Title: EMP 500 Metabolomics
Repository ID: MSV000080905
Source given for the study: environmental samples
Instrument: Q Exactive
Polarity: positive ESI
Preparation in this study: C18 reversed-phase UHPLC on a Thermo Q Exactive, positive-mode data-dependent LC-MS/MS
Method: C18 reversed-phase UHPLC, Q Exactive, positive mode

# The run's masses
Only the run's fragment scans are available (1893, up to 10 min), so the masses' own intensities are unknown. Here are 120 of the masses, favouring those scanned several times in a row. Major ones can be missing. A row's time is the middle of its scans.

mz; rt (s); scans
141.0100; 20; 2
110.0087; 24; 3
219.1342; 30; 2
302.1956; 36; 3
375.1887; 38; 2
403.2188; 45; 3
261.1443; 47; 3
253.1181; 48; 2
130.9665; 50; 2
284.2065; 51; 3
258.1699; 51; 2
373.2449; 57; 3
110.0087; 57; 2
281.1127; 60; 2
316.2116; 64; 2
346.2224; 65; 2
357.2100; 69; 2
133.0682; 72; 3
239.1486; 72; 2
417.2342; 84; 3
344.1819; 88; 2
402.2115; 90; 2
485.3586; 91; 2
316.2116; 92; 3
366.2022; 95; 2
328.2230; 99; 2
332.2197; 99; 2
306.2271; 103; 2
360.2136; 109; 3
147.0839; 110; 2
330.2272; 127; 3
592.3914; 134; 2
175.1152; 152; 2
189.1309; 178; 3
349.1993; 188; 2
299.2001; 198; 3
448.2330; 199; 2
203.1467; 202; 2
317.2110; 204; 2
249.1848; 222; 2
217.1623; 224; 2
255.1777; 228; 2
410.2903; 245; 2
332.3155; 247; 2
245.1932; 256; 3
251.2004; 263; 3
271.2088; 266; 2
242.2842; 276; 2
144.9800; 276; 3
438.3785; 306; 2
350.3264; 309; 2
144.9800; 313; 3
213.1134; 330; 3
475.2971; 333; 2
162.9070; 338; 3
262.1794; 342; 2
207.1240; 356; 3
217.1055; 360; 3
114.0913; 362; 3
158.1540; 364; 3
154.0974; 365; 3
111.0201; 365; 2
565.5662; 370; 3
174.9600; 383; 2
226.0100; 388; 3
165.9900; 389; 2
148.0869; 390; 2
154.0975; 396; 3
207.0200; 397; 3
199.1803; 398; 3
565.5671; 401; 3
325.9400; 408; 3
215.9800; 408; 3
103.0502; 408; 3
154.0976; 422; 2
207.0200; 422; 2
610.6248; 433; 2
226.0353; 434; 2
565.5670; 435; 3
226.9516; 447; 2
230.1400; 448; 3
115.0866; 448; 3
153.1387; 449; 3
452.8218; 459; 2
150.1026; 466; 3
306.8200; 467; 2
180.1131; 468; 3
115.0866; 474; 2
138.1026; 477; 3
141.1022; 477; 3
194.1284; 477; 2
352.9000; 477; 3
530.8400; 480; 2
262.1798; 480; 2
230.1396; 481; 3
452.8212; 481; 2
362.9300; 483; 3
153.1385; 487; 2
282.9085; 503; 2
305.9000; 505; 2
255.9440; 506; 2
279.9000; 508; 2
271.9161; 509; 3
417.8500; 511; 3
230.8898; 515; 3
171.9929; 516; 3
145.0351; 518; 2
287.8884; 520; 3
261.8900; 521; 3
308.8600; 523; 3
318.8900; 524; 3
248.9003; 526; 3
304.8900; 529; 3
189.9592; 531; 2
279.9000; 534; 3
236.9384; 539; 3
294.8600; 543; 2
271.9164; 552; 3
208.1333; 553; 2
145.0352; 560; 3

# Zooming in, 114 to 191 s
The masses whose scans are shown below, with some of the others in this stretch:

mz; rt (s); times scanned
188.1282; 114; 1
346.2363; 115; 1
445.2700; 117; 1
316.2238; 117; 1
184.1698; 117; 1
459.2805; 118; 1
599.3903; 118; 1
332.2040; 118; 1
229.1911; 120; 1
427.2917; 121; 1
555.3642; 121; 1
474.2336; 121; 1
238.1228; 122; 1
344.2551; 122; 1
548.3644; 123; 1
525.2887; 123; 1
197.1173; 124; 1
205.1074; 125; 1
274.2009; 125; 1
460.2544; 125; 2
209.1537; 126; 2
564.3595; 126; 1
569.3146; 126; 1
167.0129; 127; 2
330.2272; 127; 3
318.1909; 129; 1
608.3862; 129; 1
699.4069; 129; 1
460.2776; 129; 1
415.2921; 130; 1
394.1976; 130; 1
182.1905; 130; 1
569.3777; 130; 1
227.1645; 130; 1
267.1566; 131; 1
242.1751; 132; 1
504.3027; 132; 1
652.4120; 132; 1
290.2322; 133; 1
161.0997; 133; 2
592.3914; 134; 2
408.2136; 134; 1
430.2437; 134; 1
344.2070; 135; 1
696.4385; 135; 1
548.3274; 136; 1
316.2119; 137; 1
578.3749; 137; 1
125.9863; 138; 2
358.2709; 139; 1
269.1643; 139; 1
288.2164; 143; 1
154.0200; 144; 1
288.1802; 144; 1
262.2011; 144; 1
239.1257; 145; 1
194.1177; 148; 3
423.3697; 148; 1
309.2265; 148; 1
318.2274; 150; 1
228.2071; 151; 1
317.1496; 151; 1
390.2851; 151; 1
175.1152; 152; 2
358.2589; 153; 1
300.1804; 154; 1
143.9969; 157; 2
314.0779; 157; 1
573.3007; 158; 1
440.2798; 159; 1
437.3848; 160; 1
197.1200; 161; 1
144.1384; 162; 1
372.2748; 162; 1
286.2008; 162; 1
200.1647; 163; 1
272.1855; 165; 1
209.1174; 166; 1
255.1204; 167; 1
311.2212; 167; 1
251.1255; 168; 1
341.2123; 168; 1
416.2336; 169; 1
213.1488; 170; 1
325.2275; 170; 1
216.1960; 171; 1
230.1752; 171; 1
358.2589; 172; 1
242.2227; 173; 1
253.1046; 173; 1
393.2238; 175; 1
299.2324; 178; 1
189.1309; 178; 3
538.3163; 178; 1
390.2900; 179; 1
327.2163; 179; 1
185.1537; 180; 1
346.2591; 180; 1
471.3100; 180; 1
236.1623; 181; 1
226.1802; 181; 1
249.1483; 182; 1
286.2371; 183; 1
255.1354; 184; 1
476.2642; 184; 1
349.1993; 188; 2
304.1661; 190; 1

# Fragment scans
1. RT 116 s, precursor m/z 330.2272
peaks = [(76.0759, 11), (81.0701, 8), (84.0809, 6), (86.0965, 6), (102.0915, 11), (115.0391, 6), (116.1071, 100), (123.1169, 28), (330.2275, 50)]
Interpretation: Likely formula C17H31NO5 ([M+H]+, ion C17H32NO5+). Likely class: Fatty Acyls.
Candidates for C17H31NO5 [M+H]+, with the chance of each:
  COCCN1C(C)(C)CC(OC(=O)CCCC(=O)O)CC1(C)C (in silico) (0.09)
  COCCN1C(C)(C)CC(OC(=O)CCC(=O)OC)CC1(C)C (in silico) (0.06)
  other (0.85)

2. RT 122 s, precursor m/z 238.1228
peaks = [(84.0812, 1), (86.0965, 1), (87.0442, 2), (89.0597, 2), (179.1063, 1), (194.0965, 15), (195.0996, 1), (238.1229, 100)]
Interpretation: Ion formula probably C16H16NO+.

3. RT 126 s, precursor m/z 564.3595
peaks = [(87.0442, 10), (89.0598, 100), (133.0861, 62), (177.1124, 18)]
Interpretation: dodecaethylene glycol, C24H50O13, [M+NH4]+, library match (level 2). SMILES OCCOCCOCCOCCOCCOCCOCCOCCOCCOCCOCCOCCO

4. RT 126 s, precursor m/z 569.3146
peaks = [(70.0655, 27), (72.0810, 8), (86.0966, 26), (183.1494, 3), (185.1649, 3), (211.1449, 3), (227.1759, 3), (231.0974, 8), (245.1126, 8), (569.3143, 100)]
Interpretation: Elutes with scan 3, and the two masses fit one molecule, C24H50O13, as [M+NH4]+ there and [M+Na]+ here. Going by this scan only: Small ions: 86.0966 C5H12N+, 72.0810 C4H10N+, 70.0655 C4H8N+. Often a marker: 86.0966 (leucine or isoleucine immonium), 70.0655 (proline immonium); isomers are possible.

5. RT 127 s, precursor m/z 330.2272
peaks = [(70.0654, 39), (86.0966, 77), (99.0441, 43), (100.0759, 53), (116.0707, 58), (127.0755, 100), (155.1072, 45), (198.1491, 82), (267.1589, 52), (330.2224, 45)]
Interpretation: Ion formula probably C17H32NO5+.
Candidates, with the chance of each:
  Arteether, CCOC1OC2OC3(C)CCC4C(C)CCC(C1C)C24OO3 as [M+NH4]+ (0.10)
  2-[(10-methoxy-10-oxodecanoyl)amino]-4-methylpentanoic acid, COC(=O)CCCCCCCCC(=O)NC(CC(C)C)C(=O)O as [M+H]+ (0.05)
  other (0.85)

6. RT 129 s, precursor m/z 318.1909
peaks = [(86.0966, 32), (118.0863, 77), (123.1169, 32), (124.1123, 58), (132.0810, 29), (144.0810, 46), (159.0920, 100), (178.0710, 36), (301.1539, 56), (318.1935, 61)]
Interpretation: Composition C15H28NO6+; not identified further. A better scan would help confirm this.

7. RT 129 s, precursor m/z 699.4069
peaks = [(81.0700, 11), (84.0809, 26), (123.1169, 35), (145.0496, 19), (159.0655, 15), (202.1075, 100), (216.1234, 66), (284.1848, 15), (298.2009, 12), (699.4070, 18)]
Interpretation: Ion formula probably C36H55N6O8+. Another ion of the same compound would help confirm this.

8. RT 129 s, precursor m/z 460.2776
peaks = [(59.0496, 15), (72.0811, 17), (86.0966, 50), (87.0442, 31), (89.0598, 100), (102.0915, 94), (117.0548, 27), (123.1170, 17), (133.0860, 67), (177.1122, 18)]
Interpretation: Ion formula probably C19H42NO11+.

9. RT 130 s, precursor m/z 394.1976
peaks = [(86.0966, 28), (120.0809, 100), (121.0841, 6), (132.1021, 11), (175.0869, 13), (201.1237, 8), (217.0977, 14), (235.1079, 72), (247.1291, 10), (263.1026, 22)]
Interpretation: Likely formula C19H27N3O6 ([M+H]+, ion C19H28N3O6+). Likely class: Polypeptides.

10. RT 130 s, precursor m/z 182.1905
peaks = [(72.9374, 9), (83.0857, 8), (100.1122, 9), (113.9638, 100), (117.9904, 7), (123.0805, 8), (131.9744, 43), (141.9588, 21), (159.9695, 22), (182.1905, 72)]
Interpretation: Ion formula probably C12H24N+. Much of the strong signal is not assigned to this ion.

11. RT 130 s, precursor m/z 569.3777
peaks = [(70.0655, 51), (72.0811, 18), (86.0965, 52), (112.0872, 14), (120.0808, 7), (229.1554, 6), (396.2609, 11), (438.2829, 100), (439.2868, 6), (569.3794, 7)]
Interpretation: Tentative formulas, best first: C30H53N2O8+, score 0.16. Small ions: 120.0808 C8H10N+, 86.0965 C5H12N+, 72.0811 C4H10N+, 70.0655 C4H8N+. Often a marker: 86.0965 (leucine or isoleucine immonium), 70.0655 (proline immonium); isomers are possible.

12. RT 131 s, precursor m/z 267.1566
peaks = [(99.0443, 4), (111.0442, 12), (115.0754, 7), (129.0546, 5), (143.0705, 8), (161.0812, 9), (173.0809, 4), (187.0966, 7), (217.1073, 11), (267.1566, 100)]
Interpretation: Ion formula probably C13H24NaO4+. A better scan would help confirm this.
Candidates for C13H24O4 [M+Na]+, with the chance of each:
  2-[7-(1,3-dioxolan-2-yl)heptan-2-yl]-1,3-dioxolane, CC(CCCCCC1OCCO1)C1OCCO1 (0.12)
  2-[7-(1,3-dioxolan-2-yl)heptyl]-1,3-dioxolane, C(CCCC1OCCO1)CCCC1OCCO1 (0.04)
  other (0.84)

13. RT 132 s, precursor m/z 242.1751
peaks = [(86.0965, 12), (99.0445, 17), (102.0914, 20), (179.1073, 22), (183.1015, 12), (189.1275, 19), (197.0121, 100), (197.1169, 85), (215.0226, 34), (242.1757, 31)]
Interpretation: Likely formula C13H20O3 ([M+NH4]+, ion C13H24NO3+).

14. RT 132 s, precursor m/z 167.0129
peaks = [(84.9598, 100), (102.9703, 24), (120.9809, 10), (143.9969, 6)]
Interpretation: Likely inorganic or metal-containing ion.

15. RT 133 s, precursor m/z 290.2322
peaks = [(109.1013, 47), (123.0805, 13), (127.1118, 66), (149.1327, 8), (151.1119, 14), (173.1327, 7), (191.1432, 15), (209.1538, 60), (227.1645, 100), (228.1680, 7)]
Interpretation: Likely formula C15H28O4 ([M+NH4]+, ion C15H32NO4+).

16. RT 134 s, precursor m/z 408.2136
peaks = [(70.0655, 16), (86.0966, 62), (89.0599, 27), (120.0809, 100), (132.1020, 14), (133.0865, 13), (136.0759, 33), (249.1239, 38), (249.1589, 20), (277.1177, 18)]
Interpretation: Likely formula C20H29N3O6 ([M+H]+, ion C20H30N3O6+). Likely class: Polypeptides.
Candidates for C20H29N3O6 [M+H]+, with the chance of each:
  Glu-Phe-Ile, CCC(C)C(NC(=O)C(Cc1ccccc1)NC(=O)C(N)CCC(=O)O)C(=O)O (0.10)
  Glu-Ile-Phe, CCC(C)C(NC(=O)C(N)CCC(=O)O)C(=O)NC(Cc1ccccc1)C(=O)O (0.07)
  other (0.83)

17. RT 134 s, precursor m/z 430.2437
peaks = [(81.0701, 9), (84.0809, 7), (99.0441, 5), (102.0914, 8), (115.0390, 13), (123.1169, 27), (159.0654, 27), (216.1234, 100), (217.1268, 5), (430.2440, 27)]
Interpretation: [M+H]+ of C21H35NO8, probably COC(=O)CCC(=O)OCCN1C(C)(C)CC(OC(=O)CCC(=O)OC)CC1(C)C. Likely class: Carboxylic acids and derivatives.
Candidates for C21H35NO8 [M+H]+, with the chance of each:
  COC(=O)CCC(=O)OCCN1C(C)(C)CC(OC(=O)CCC(=O)OC)CC1(C)C (0.78)
  other (0.22)

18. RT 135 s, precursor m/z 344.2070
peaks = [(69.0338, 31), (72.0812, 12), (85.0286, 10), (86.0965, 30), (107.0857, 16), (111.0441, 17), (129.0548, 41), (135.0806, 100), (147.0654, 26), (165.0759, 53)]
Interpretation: Ion formula probably C17H30NO6+.

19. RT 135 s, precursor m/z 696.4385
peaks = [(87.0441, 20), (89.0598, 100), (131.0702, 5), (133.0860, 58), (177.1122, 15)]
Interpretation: [M+NH4]+ of C30H62O16, probably HO-PEG15-OH, OCCOCCOCCOCCOCCOCCOCCOCCOCCOCCOCCOCCOCCOCCOCCO. Likely class: Organooxygen compounds.
Candidates for C30H62O16 [M+NH4]+, with the chance of each:
  HO-PEG15-OH, OCCOCCOCCOCCOCCOCCOCCOCCOCCOCCOCCOCCOCCOCCOCCO (0.89)
  other (0.11)

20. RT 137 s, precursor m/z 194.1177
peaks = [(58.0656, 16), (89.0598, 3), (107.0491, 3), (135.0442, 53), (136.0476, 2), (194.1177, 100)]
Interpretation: Likely formula C11H16NO2 ([M]+, ion C11H16NO2+).
Candidates for C11H16NO2 [M]+, with the chance of each:
  (4-carboxyphenyl)methyl-trimethylazanium, C[N+](C)(C)Cc1ccc(C(=O)O)cc1 (0.57)
  (3-carboxyphenyl)methyl-trimethylazanium, C[N+](C)(C)Cc1cccc(C(=O)O)c1 (0.06)
  other (0.37)

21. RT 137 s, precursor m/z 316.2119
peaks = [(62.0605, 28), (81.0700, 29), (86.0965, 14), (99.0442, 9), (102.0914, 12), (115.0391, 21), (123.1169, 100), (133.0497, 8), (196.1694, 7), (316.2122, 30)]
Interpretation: Likely formula C16H29NO5 ([M+H]+, ion C16H30NO5+).
Candidates for C16H29NO5 [M+H]+, with the chance of each:
  COC(=O)CCC(=O)OC1CC(C)(C)N(CCO)C(C)(C)C1 (in silico) (0.16)
  COC(=O)CCC(=O)OCCN1C(C)(C)CC(O)CC1(C)C (0.06)
  other (0.78)

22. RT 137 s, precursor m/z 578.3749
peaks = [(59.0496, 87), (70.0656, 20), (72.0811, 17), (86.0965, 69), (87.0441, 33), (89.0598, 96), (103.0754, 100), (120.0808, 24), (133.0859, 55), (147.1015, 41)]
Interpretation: Composition C25H56NO13+; not identified further. Likely class: Organooxygen compounds. A better scan would help confirm this.

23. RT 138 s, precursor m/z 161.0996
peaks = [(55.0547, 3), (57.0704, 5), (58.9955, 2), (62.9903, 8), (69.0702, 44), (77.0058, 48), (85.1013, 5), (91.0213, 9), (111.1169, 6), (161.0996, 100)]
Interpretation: Likely formula C8H16OS ([M+H]+, ion C8H17OS+).
Candidates for C8H16OS [M+H]+, with the chance of each:
  1-sulfinyloctane, CCCCCCCC=S=O (0.22)
  3-butyl-1-oxido-2,3,4,5-tetrahydrothiophen-1-ium, CCCCC1CC[S+]([O-])C1 (0.04)
  2,4,6-trimethylthiane 1-oxide, CC1CC(C)S(=O)C(C)C1 (0.04)
  other (0.70)

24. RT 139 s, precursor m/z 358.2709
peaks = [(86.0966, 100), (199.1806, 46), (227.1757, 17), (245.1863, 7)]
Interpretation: Likely formula C18H35N3O4 ([M+H]+, ion C18H36N3O4+).
Candidates for C18H35N3O4 [M+H]+, with the chance of each:
  Leu-leu-leu, CC(C)CC(N)C(=O)NC(CC(C)C)C(=O)NC(CC(C)C)C(=O)O (0.15)
  Ile-Ile-Ile, CCC(C)C(N)C(=O)NC(C(=O)NC(C(=O)O)C(C)CC)C(C)CC (0.04)
  other (0.81)

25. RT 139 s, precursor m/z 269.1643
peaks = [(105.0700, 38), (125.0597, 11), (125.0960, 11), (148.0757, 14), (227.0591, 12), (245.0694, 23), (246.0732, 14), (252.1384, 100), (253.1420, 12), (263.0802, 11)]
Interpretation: Likely formula C17H20N2O ([M+H]+, ion C17H21N2O+).
Candidates for C17H20N2O [M+H]+, with the chance of each:
  COc1ccc2c(c1)CCN2Cc1cccc(CN)c1 (0.15)
  other (0.85)

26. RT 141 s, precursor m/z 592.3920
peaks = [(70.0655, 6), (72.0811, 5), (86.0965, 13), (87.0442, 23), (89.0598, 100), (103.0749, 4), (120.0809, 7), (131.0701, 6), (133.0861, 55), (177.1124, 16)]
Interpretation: Likely formula C26H54O13 ([M+NH4]+, ion C26H58NO13+).
Candidates for C26H54O13 [M+NH4]+, with the chance of each:
  CCOCCOCCOCCOCCOCCOCCOCCOCCOCCOCCOCCOCCO (0.16)
  OCCOCCOCCOCCOCCOCCCCOCCOCCOCCOCCOCCOCCO (0.09)
  other (0.75)

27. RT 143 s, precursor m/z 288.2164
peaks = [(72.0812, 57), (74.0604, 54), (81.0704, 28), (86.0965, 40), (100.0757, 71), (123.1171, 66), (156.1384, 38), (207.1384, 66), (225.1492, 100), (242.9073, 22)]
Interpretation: Ion formula probably C15H30NO4+.

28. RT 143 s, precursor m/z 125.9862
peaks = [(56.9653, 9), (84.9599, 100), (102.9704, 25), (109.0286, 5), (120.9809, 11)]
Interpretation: Likely calcium adduct ion: CaC3H4NO2+.

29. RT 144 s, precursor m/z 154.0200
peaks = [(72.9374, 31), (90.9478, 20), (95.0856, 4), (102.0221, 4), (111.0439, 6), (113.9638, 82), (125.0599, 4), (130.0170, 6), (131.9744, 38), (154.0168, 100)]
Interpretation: Likely inorganic or metal-containing ion.

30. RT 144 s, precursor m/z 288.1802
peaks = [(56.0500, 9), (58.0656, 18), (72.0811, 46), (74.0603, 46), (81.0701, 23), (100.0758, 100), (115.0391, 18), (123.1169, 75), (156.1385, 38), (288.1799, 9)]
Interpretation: [M+H]+ of C14H25NO5, probably COC(=O)CCC(=O)OC1CC(C)(C)N(O)C(C)(C)C1.
Candidates for C14H25NO5 [M+H]+, with the chance of each:
  COC(=O)CCC(=O)OC1CC(C)(C)N(O)C(C)(C)C1 (0.73)
  other (0.27)

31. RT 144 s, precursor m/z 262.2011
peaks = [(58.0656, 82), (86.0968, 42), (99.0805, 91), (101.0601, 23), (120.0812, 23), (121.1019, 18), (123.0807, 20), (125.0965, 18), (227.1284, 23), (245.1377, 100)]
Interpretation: Ion formula probably C13H28NO4+.

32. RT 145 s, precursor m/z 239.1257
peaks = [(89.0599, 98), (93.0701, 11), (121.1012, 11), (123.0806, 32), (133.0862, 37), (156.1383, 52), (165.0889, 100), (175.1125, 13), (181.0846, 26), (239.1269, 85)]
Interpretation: Likely formula C11H20O4 ([M+Na]+, ion C11H20NaO4+). A better scan would help confirm this.

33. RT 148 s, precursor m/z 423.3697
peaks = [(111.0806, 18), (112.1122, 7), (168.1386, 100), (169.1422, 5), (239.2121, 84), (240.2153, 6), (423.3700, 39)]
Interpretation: Tentative formulas, best first: C24H47N4O2+, score 0.81. Top candidate: [M+H]+ of C24H46N4O2. Small ions: 112.1122 C7H14N+.

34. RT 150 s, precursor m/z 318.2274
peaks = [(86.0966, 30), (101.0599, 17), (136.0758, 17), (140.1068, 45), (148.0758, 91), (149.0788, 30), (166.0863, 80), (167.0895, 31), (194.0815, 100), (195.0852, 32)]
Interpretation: Composition C16H32NO5+; not identified further. A better scan would help confirm this.

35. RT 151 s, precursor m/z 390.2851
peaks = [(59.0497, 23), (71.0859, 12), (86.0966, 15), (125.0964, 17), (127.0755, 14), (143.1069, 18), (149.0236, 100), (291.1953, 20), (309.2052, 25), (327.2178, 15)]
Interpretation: Ion formula probably C20H40NO6+. A better scan would help confirm this.

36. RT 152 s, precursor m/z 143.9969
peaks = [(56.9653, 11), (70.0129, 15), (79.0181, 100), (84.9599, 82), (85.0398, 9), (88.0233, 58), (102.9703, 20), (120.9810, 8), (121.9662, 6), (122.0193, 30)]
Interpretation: Small ions: 79.0181 C5H3O+.

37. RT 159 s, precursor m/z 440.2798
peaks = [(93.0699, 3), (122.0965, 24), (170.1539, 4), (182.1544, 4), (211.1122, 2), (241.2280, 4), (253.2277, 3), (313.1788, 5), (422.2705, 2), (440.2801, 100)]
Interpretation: Ion formula probably C27H38NO4+.

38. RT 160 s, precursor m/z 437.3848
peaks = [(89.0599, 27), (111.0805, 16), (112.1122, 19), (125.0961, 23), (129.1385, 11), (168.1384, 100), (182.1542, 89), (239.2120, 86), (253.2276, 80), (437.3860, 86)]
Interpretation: Tentative formulas, best first: C25H49N4O2+, score 0.12. Small ions: 129.1385 C7H17N2+, 112.1122 C7H14N+, 89.0599 C4H9O2+. Often a marker: 89.0599 (polyethylene glycol unit); isomers are possible.

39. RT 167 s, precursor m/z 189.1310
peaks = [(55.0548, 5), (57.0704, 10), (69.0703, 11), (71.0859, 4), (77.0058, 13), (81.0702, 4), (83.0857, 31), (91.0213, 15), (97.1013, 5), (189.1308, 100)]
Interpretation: Likely formula C10H20OS ([M+H]+, ion C10H21OS+).

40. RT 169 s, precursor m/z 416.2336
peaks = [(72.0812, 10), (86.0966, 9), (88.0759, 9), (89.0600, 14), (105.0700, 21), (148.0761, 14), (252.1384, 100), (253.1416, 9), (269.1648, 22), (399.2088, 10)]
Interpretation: Likely formula C26H29N3O2 ([M+H]+, ion C26H30N3O2+). Likely class: Benzene and substituted derivatives.
Candidates for C26H29N3O2 [M+H]+, with the chance of each:
  Molleurea A, O=C(NCCc1ccccc1)NCCc1ccccc1C(=O)NCCc1ccccc1 (0.46)
  NCCc1ccccc1C(=O)NCCc1ccccc1C(=O)NCCc1ccccc1 (in silico) (0.03)
  NCc1ccccc1CC(=O)NCCc1ccccc1C(=O)NCCc1ccccc1 (in silico) (0.03)
  other (0.48)

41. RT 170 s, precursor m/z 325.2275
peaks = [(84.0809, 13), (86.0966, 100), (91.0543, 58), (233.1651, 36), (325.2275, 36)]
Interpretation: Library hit: Denatonium; C21H29N2O; [M]+; CC[N+](CC)(CC(=O)Nc1c(C)cccc1C)Cc1ccccc1.

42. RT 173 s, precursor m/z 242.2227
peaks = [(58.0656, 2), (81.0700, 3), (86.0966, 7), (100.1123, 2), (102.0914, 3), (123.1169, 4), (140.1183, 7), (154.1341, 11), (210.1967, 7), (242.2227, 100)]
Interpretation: Tentative formulas, best first: C13H28N3O+, score 0.30. Neutral losses: CH4O to 210.1967. Small ions: 123.1169 C9H15+, 100.1123 C6H14N+, 86.0966 C5H12N+, 81.0700 C6H9+, 58.0656 C3H8N+. Often a marker: 86.0966 (leucine or isoleucine immonium); isomers are possible.

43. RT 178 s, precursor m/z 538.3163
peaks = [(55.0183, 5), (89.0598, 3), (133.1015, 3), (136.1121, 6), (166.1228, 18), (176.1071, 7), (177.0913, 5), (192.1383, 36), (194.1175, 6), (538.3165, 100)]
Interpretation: Formula only (level 4): ion C32H44NO6+; adduct uncertain.

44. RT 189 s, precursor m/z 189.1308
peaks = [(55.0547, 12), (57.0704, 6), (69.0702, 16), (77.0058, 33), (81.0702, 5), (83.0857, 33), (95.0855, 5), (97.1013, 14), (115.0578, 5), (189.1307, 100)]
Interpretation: Likely formula C10H20OS ([M+H]+, ion C10H21OS+).

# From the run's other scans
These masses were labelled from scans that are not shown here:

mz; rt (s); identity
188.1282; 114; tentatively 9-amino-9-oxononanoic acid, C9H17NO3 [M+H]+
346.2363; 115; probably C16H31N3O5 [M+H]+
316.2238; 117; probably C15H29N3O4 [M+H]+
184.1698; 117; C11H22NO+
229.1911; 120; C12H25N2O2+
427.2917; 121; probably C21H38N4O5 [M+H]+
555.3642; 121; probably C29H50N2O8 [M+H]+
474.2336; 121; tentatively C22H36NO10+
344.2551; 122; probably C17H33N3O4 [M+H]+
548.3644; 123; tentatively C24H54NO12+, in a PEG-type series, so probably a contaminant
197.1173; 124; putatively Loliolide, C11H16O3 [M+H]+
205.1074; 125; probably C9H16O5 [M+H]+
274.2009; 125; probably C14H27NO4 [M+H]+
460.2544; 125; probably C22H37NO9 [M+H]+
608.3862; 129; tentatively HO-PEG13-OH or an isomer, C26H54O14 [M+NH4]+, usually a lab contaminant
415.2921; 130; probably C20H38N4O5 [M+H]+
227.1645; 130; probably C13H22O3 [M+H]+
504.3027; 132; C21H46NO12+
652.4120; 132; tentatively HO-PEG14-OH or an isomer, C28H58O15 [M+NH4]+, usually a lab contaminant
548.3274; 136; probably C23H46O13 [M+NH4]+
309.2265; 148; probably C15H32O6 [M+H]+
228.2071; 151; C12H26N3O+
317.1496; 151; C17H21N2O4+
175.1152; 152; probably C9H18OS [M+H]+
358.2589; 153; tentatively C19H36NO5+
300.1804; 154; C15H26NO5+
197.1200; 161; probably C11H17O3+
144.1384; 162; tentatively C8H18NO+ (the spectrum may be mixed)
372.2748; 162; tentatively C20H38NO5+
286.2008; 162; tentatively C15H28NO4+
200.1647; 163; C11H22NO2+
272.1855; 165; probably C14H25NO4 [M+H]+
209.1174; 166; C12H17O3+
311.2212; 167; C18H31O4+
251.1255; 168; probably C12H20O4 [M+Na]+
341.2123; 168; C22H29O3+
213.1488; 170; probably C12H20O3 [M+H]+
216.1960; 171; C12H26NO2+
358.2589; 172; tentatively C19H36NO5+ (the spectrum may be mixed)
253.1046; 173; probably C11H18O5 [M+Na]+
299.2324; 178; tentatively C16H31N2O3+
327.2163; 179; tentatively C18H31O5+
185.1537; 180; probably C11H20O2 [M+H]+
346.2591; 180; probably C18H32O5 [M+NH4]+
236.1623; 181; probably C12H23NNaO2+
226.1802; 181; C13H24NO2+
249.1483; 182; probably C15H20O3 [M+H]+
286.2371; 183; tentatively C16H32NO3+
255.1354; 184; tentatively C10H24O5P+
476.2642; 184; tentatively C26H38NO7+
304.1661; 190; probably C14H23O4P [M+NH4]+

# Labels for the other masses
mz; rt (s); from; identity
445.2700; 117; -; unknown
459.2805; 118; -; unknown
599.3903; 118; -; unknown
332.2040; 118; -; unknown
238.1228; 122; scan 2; tentatively C16H16NO+
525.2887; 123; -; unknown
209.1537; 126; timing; probably [M+H-H2O]+ of the molecule that gives 227.1645 (C13H22O3)
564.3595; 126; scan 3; putatively dodecaethylene glycol, C24H50O13 [M+NH4]+, usually a lab contaminant
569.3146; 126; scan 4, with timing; probably [M+Na]+ of the molecule that gives 564.3595 (putatively dodecaethylene glycol), usually a lab contaminant
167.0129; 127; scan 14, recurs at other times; probably an inorganic or metal-containing ion (perhaps background, or a peak's tail)
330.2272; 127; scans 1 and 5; probably C17H31NO5 [M+H]+
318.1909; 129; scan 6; probably C15H28NO6+
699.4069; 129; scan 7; tentatively C36H55N6O8+
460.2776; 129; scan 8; tentatively C19H42NO11+
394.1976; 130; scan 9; probably C19H27N3O6 [M+H]+
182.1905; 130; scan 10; tentatively C12H24N+ (the spectrum may be mixed)
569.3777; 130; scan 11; unknown
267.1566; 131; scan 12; tentatively C13H24NaO4+
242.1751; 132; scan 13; probably C13H20O3 [M+NH4]+
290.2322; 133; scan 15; probably C15H28O4 [M+NH4]+
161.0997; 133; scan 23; probably C8H16OS [M+H]+
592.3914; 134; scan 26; probably C26H54O13 [M+NH4]+, in a PEG-type series, so probably a contaminant
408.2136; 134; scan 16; probably C20H29N3O6 [M+H]+
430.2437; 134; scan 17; likely COC(=O)CCC(=O)OCCN1C(C)(C)CC(OC(=O)CCC(=O)OC)CC1(C)C, C21H35NO8 [M+H]+, usually a lab contaminant
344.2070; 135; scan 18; tentatively C17H30NO6+
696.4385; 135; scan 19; likely HO-PEG15-OH, C30H62O16 [M+NH4]+, usually a lab contaminant
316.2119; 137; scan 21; probably C16H29NO5 [M+H]+
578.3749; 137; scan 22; probably C25H56NO13+
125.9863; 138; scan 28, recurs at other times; probably a calcium adduct ion (perhaps background, or a peak's tail)
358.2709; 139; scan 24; probably C18H35N3O4 [M+H]+
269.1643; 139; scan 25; probably C17H20N2O [M+H]+
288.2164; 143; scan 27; tentatively C15H30NO4+
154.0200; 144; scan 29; probably an inorganic or metal-containing ion
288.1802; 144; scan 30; likely COC(=O)CCC(=O)OC1CC(C)(C)N(O)C(C)(C)C1, C14H25NO5 [M+H]+, usually a lab contaminant
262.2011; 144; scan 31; tentatively C13H28NO4+
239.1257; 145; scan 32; probably C11H20O4 [M+Na]+
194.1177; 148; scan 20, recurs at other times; probably C11H16NO2 [M]+ (perhaps background, or a peak's tail)
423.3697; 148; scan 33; unknown
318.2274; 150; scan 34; probably C16H32NO5+
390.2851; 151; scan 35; tentatively C20H40NO6+
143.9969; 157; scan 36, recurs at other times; unknown (perhaps background, or a peak's tail)
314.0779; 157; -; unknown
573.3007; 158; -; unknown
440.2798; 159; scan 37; tentatively C27H38NO4+
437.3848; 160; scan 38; unknown
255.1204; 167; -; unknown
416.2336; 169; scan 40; probably C26H29N3O2 [M+H]+
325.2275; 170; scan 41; putatively Denatonium, C21H29N2O [M]+, usually a lab contaminant
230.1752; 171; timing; probably [M+NH4]+ of the molecule that gives 213.1488 (C12H20O3)
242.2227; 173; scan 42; unknown
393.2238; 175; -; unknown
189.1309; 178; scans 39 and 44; probably C10H20OS [M+H]+
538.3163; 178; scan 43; C32H44NO6+
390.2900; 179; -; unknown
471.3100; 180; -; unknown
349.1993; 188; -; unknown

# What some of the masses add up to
- At 126 s, 2 masses probably come from one molecule, putatively dodecaethylene glycol (C24H50O13), usually a lab contaminant: 564.3595 [M+NH4]+ and 569.3146 [M+Na]+.
- At 130 s, 2 masses probably come from one molecule, C13H22O3: 227.1645 [M+H]+ and 209.1537 [M+H-H2O]+.
- At 170 s, 2 masses probably come from one molecule, C12H20O3: 213.1488 [M+H]+ and 230.1752 [M+NH4]+.